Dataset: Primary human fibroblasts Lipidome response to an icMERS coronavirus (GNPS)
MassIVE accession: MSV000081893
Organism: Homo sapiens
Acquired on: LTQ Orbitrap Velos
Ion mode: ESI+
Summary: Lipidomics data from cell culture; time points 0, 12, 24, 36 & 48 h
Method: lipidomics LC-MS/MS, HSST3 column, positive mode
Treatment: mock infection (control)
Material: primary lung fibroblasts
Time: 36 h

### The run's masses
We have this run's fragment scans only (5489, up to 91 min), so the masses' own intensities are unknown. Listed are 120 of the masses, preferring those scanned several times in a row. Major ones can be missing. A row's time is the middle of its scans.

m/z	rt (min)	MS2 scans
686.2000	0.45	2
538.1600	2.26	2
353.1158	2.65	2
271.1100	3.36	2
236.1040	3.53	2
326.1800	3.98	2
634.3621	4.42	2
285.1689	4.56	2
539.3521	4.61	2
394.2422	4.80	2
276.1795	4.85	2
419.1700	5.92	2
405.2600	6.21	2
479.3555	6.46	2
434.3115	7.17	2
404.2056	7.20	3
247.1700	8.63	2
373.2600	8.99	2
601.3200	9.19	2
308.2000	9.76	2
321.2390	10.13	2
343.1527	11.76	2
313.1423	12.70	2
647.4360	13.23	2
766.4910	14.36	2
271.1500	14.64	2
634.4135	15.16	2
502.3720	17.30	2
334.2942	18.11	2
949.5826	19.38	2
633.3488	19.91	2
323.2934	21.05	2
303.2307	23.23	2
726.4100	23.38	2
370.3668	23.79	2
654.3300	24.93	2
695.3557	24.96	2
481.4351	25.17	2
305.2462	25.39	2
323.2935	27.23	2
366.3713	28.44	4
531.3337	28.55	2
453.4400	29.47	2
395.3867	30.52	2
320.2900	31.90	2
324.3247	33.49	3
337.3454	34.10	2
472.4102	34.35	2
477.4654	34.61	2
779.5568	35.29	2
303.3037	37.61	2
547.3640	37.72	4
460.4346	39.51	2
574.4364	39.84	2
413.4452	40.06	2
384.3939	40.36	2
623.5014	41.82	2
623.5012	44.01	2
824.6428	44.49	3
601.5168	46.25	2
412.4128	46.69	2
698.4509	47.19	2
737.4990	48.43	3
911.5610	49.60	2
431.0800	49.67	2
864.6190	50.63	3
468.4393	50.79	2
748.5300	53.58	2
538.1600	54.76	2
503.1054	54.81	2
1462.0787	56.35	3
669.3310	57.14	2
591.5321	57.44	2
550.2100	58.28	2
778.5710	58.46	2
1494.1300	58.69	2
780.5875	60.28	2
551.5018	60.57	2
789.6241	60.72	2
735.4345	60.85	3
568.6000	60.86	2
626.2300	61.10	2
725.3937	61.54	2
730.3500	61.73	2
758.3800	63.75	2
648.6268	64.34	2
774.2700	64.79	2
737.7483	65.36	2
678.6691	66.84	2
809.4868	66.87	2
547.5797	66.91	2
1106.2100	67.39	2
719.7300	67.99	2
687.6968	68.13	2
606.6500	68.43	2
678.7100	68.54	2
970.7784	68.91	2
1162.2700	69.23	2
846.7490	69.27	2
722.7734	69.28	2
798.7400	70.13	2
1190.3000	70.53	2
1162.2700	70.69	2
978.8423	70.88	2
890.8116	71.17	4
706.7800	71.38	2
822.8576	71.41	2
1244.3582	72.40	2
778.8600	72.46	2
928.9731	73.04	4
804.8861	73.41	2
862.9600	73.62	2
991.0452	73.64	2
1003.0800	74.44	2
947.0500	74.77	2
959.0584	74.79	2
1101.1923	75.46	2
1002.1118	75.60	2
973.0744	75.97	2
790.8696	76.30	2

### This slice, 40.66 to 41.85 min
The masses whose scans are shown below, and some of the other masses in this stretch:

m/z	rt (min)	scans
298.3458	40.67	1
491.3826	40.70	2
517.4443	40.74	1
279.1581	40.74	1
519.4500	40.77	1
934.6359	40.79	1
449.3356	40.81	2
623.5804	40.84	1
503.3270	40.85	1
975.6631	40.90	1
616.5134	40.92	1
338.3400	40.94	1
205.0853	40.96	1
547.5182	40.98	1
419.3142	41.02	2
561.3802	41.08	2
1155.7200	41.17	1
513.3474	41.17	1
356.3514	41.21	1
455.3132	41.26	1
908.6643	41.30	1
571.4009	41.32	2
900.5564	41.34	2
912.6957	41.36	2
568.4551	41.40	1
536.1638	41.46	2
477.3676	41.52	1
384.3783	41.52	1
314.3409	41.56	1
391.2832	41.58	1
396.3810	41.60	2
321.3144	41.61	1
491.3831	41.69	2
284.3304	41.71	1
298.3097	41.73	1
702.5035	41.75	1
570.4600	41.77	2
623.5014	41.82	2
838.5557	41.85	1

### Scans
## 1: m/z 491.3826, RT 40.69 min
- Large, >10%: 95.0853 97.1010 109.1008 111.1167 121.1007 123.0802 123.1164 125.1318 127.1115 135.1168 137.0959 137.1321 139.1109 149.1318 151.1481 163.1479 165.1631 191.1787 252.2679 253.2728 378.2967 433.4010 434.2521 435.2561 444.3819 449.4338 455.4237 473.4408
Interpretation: Fragments with one fitting formula: 165.1631 C12H21+, 163.1479 C12H19+, 151.1481 C11H19+, 149.1318 C11H17+, 137.1321 C10H17+, 135.1168 C10H15+, 125.1318 C9H17+, 123.1164 C9H15+, 121.1007 C9H13+, 111.1167 C8H15+, 109.1008 C8H13+, 97.1010 C7H13+, 95.0853 C7H11+. No confident formula. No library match.

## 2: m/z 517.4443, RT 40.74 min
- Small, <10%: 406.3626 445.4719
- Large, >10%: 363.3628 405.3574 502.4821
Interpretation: Ranked ion formulas (unconfirmed): C30H61O6+ 0.42. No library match.

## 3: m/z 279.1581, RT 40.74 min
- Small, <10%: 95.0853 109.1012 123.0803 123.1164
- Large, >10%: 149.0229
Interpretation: Dibutyl phthalate, C16H22O4, [M+H]+, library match (level 2). SMILES CCCCOC(=O)c1ccccc1C(=O)OCCCC Stereochemistry is not determined.
Fragment ions:
- 95.0853: C7H11+
- 109.1012: C8H13+
- 123.0803: C8H11O+
- 123.1164: C9H15+
- 149.0229: C8H5O3+

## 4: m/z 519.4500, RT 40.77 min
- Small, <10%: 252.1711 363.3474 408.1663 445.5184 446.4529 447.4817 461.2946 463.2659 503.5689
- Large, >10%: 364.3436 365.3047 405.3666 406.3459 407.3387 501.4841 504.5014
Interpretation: Ranked ion formulas (unconfirmed): C32H59N2O3+ 0.55. Top candidate: [M+H]+ of C32H58N2O3. If C32H59N2O3+: assigned ions: 406.3459 C29H44N+, 365.3047 C23H41O3+. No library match.

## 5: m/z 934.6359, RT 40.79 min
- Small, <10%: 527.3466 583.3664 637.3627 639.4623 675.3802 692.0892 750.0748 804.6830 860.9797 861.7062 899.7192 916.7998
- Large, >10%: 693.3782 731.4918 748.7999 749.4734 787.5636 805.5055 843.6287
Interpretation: Tentative composition C56H88NO10+. This scan alone may not settle the call. Some main peaks are unassigned, so the spectrum may be mixed.

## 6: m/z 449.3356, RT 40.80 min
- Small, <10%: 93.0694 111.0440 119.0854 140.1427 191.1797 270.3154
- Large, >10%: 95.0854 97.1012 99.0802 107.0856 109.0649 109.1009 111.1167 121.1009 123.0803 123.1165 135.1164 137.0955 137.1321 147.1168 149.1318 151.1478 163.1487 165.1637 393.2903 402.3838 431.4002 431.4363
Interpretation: Ranked ion formulas (unconfirmed): C26H45N2O4+ 0.64. Top candidate: [M+H]+ of C26H44N2O4. If C26H45N2O4+: assigned product ions: 270.3154 C18H40N+, 191.1797 C14H23+, 165.1637 C12H21+, 163.1487 C12H19+, 151.1478 C11H19+, 149.1318 C11H17+, 147.1168 C11H15+, 140.1427 C9H18N+, 137.1321 C10H17+, 137.0955 C9H13O+, 135.1164 C10H15+, 123.1165 C9H15+, 123.0803 C8H11O+, 121.1009 C9H13+, 119.0854 C9H11+, 111.1167 C8H15+, 111.0440 C6H7O2+, 109.1009 C8H13+, 109.0649 C7H9O+, 107.0856 C8H11+, 99.0802 C6H11O+, 97.1012 C7H13+, 95.0854 C7H11+, 93.0694 C7H9+. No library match.

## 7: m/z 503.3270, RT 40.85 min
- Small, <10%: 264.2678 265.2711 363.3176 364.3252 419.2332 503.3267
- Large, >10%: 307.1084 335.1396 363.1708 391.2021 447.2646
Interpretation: Tentatively bis(2,4-ditert-butylphenyl) ethyl phosphate, CCOP(=O)(Oc1ccc(C(C)(C)C)cc1C(C)(C)C)Oc1ccc(C(C)(C)C)cc1C(C)(C)C or a related isomer (C30H47O4P, [M+H]+). Likely class: Organic phosphoric acids and derivatives.
Fragment ions:
- 307.1084: C16H20O4P+
- 335.1396: C18H24O4P+
- 363.1708: C20H28O4P+
- 391.2021: C22H32O4P+
- 419.2332: C24H36O4P+
- 447.2646: C26H40O4P+
- 503.3267: C30H48O4P+ (precursor)
Candidates for C30H47O4P [M+H]+, with the chance of each:
- 47% bis(2,4-ditert-butylphenyl) ethyl phosphate, CCOP(=O)(Oc1ccc(C(C)(C)C)cc1C(C)(C)C)Oc1ccc(C(C)(C)C)cc1C(C)(C)C
- 53% none of these

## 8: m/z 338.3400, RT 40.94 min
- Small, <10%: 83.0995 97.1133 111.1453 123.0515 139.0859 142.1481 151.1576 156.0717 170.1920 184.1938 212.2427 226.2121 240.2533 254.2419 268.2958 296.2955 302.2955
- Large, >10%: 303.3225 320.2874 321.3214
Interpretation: Ion formula C22H44NO+; adduct and structure open. This scan alone may not settle the call. Some main peaks are unassigned, so the spectrum may be mixed.

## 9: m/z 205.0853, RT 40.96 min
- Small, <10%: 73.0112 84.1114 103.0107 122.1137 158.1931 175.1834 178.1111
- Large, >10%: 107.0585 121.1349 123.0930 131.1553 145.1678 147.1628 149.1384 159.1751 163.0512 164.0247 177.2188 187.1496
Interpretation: Tentative composition C12H13O3+. This scan alone may not settle the call. Some main peaks are unassigned, so the spectrum may be mixed.

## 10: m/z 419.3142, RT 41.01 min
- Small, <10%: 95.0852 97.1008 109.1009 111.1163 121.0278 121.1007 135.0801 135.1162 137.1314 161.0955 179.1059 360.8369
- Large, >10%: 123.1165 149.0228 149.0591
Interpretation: Likely formula C26H42O4 ([M+H]+, ion C26H43O4+). Likely class: Benzene and substituted derivatives.
Fragment ions:
- 95.0852: C7H11+
- 97.1008: C7H13+
- 109.1009: C8H13+
- 123.1165: C9H15+
- 149.0228: C8H5O3+
- 149.0591: C9H9O2+
Candidates for C26H42O4 [M+H]+, with the chance of each:
- 24% Diisononyl phthalate, CC(C)CCCCCCOC(=O)c1ccccc1C(=O)OCCCCCCC(C)C
- 7% 2-(16-methylheptadecoxycarbonyl)benzoic acid, CC(C)CCCCCCCCCCCCCCCOC(=O)c1ccccc1C(=O)O
- 6% 2-octadecoxycarbonylbenzoic acid, CCCCCCCCCCCCCCCCCCOC(=O)c1ccccc1C(=O)O
- 4% Octyl decyl phthalate, CCCCCCCCCCOC(=O)c1ccccc1C(=O)OCCCCCCCC
- 3% bis(2,3-dimethylheptan-2-yl) benzene-1,2-dicarboxylate, CCCCC(C)C(C)(C)OC(=O)c1ccccc1C(=O)OC(C)(C)C(C)CCCC
- 56% none of these

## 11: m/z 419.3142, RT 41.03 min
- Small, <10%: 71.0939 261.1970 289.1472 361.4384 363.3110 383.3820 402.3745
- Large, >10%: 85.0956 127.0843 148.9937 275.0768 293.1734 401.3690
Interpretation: Ion formula C26H43O4+; adduct and structure open. This scan alone may not settle the call. Some main peaks are unassigned, so the spectrum may be mixed.

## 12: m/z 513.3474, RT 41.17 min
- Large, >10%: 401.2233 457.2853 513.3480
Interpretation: Tentative composition C32H50O3P+.
Fragment ions:
- 401.2233: C24H34O3P+
- 457.2853: C28H42O3P+
- 513.3480: C32H50O3P+ (precursor)
Candidates for C32H49O3P [M+H]+, with the chance of each:
- 12% CC(C)COp1oc2c(C(C)(C)C)cc(C(C)(C)C)cc2c2cc(C(C)(C)C)cc(C(C)(C)C)c2o1
- 8% CCCCOp1oc2c(C(C)(C)C)cc(C(C)(C)C)cc2c2cc(C(C)(C)C)cc(C(C)(C)C)c2o1 (in silico)
- 4% CC(C)COp1oc2c(CC(C)C)cc(CC(C)C)cc2c2cc(CC(C)C)cc(CC(C)C)c2o1
- 76% none of these

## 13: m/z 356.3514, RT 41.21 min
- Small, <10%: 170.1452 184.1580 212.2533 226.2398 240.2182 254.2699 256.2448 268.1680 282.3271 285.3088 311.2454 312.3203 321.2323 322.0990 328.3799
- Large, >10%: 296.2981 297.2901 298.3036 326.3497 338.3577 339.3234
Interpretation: Ion formula C22H46NO2+; adduct and structure open.

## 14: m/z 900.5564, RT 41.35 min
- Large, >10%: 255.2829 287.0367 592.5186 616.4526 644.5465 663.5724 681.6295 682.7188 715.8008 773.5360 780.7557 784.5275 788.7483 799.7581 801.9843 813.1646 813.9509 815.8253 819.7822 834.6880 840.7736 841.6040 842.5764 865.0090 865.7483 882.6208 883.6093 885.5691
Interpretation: Tentative composition C47H83NO13P+. Some main peaks are unassigned, so the spectrum may be mixed.

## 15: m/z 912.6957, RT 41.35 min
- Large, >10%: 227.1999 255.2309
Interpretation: Likely formula C48H94O14 ([M+NH4]+, ion C48H98NO14+). This scan alone may not settle the call.
Fragment ions:
- 227.1999: C14H27O2+
- 255.2309: C16H31O2+
Candidates for C48H94O14 [M+NH4]+, with the chance of each:
- 19% CCCCCCCCCCCCCC(=O)OCCOCCOCCOCCOCCOCCOCCOCCOCCOCCOCCOC(=O)CCCCCCCCCCC (in silico)
- 81% none of these

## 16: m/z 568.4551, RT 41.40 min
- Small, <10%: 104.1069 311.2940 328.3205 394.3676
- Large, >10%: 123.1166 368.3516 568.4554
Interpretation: Likely formula C33H61NO6 ([M+H]+, ion C33H62NO6+).
Fragment ions:
- 123.1166: C9H15+
- 311.2940: C20H39O2+
- 328.3205: C20H42NO2+
- 368.3516: C23H46NO2+
- 394.3676: C25H48NO2+
- 568.4554: C33H62NO6+ (precursor)
Candidates for C33H61NO6 [M+H]+, with the chance of each:
- 21% CCCCCCCCCCCCCCCCCC(=O)OCCN1C(C)(C)CC(OC(=O)CCC(=O)O)CC1(C)C (in silico)
- 79% none of these

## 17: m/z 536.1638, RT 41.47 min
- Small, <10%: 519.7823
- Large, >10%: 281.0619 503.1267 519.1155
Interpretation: Likely siloxane background ion. This scan alone may not settle the call.

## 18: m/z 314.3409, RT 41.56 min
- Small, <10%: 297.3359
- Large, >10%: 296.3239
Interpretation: Tentative composition C20H44NO+. This scan alone may not settle the call.

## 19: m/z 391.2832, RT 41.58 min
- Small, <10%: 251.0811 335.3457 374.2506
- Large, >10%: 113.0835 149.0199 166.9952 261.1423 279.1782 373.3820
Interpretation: Tentative composition C24H39O4+. Some main peaks are unassigned, so the spectrum may be mixed.

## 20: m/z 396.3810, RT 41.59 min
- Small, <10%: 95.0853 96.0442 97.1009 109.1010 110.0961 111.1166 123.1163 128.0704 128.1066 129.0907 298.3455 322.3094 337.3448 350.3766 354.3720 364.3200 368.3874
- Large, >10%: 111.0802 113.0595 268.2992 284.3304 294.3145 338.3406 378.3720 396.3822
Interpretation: Best formula C25H49NO2 as [M+H]+; not identified further.
Fragment ions:
- 96.0442: C5H6NO+
- 97.1009: C7H13+
- 109.1010: C8H13+
- 110.0961: C7H12N+
- 111.0802: C7H11O+
- 111.1166: C8H15+
- 113.0595: C6H9O2+
- 128.0704: C6H10NO2+
- 128.1066: C7H14NO+
- 129.0907: C7H13O2+
- 268.2992: C18H38N+
- 284.3304: C19H42N+
- 294.3145: C20H40N+
- 322.3094: C21H40NO+
- 338.3406: C22H44NO+
- 354.3720: C23H48NO+
- 378.3720: C25H48NO+
- 396.3822: C25H50NO2+ (precursor)

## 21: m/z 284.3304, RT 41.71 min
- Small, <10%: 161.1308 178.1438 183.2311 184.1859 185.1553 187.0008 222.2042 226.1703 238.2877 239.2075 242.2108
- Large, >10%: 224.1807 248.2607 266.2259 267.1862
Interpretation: Tentative composition C19H42N+. Some main peaks are unassigned, so the spectrum may be mixed.

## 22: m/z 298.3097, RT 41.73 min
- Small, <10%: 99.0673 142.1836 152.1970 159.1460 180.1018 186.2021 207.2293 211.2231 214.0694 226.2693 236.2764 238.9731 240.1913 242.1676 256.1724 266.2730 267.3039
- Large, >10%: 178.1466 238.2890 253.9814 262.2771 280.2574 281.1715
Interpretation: Tentative composition C19H40NO+.

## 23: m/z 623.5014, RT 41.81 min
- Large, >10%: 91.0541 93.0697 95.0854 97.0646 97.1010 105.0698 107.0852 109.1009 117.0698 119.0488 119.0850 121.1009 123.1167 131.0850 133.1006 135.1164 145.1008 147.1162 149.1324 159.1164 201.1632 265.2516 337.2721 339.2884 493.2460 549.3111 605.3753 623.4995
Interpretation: Likely formula C41H68O5 ([M+H-H2O]+, ion C41H67O4+). Likely class: Glycerolipids.
Fragment ions:
- 91.0541: C7H7+
- 93.0697: C7H9+
- 95.0854: C7H11+
- 97.0646: C6H9O+
- 97.1010: C7H13+
- 105.0698: C8H9+
- 107.0852: C8H11+
- 109.1009: C8H13+
- 117.0698: C9H9+
- 119.0488: C8H7O+
- 119.0850: C9H11+
- 121.1009: C9H13+
- 123.1167: C9H15+
- 131.0850: C10H11+
- 133.1006: C10H13+
- 135.1164: C10H15+
- 145.1008: C11H13+
- 147.1162: C11H15+
- 149.1324: C11H17+
- 159.1164: C12H15+
- 201.1632: C15H21+
- 265.2516: C18H33O+
- 337.2721: C21H37O3+
- 339.2884: C21H39O3+
- 623.4995: C41H67O4+ (precursor)

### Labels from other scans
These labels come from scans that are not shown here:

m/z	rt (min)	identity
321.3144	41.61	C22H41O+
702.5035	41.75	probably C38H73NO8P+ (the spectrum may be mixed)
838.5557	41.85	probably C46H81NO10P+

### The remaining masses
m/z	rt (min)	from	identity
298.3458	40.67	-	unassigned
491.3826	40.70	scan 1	unassigned
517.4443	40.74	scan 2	unassigned
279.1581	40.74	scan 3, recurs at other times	putatively Dibutyl phthalate or an isomer, C16H22O4 [M+H]+, usually a lab contaminant (perhaps background, or a peak's tail)
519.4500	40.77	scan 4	unassigned
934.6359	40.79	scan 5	tentatively C56H88NO10+ (the spectrum may be mixed)
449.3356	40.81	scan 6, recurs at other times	unassigned (perhaps background, or a peak's tail)
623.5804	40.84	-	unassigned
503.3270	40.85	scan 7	tentatively bis(2,4-ditert-butylphenyl) ethyl phosphate or an isomer, C30H47O4P [M+H]+, usually a lab contaminant
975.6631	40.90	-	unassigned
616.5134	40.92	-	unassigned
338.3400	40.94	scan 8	probably C22H44NO+ (the spectrum may be mixed)
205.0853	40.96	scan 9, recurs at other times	tentatively C12H13O3+ (the spectrum may be mixed) (perhaps background, or a peak's tail)
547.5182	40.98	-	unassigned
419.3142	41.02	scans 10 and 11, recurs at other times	probably C26H42O4 [M+H]+ (perhaps background, or a peak's tail)
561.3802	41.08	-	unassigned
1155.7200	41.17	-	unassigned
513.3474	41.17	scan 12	tentatively C32H50O3P+
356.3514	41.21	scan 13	probably C22H46NO2+
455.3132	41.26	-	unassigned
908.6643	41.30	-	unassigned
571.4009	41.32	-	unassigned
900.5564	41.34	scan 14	tentatively C47H83NO13P+ (the spectrum may be mixed)
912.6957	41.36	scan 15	probably C48H94O14 [M+NH4]+
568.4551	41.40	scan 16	probably C33H61NO6 [M+H]+
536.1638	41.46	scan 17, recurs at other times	probably a siloxane background ion (perhaps background, or a peak's tail)
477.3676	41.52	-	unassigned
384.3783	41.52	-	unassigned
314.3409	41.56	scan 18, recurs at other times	tentatively C20H44NO+ (perhaps background, or a peak's tail)
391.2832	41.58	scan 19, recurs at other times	tentatively C24H39O4+ (the spectrum may be mixed) (perhaps background, or a peak's tail)
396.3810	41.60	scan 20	probably C25H49NO2 [M+H]+
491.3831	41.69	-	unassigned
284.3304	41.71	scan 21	tentatively C19H42N+ (the spectrum may be mixed)
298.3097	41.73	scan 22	tentatively C19H40NO+
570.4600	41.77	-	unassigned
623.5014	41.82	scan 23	probably C41H68O5 [M+H-H2O]+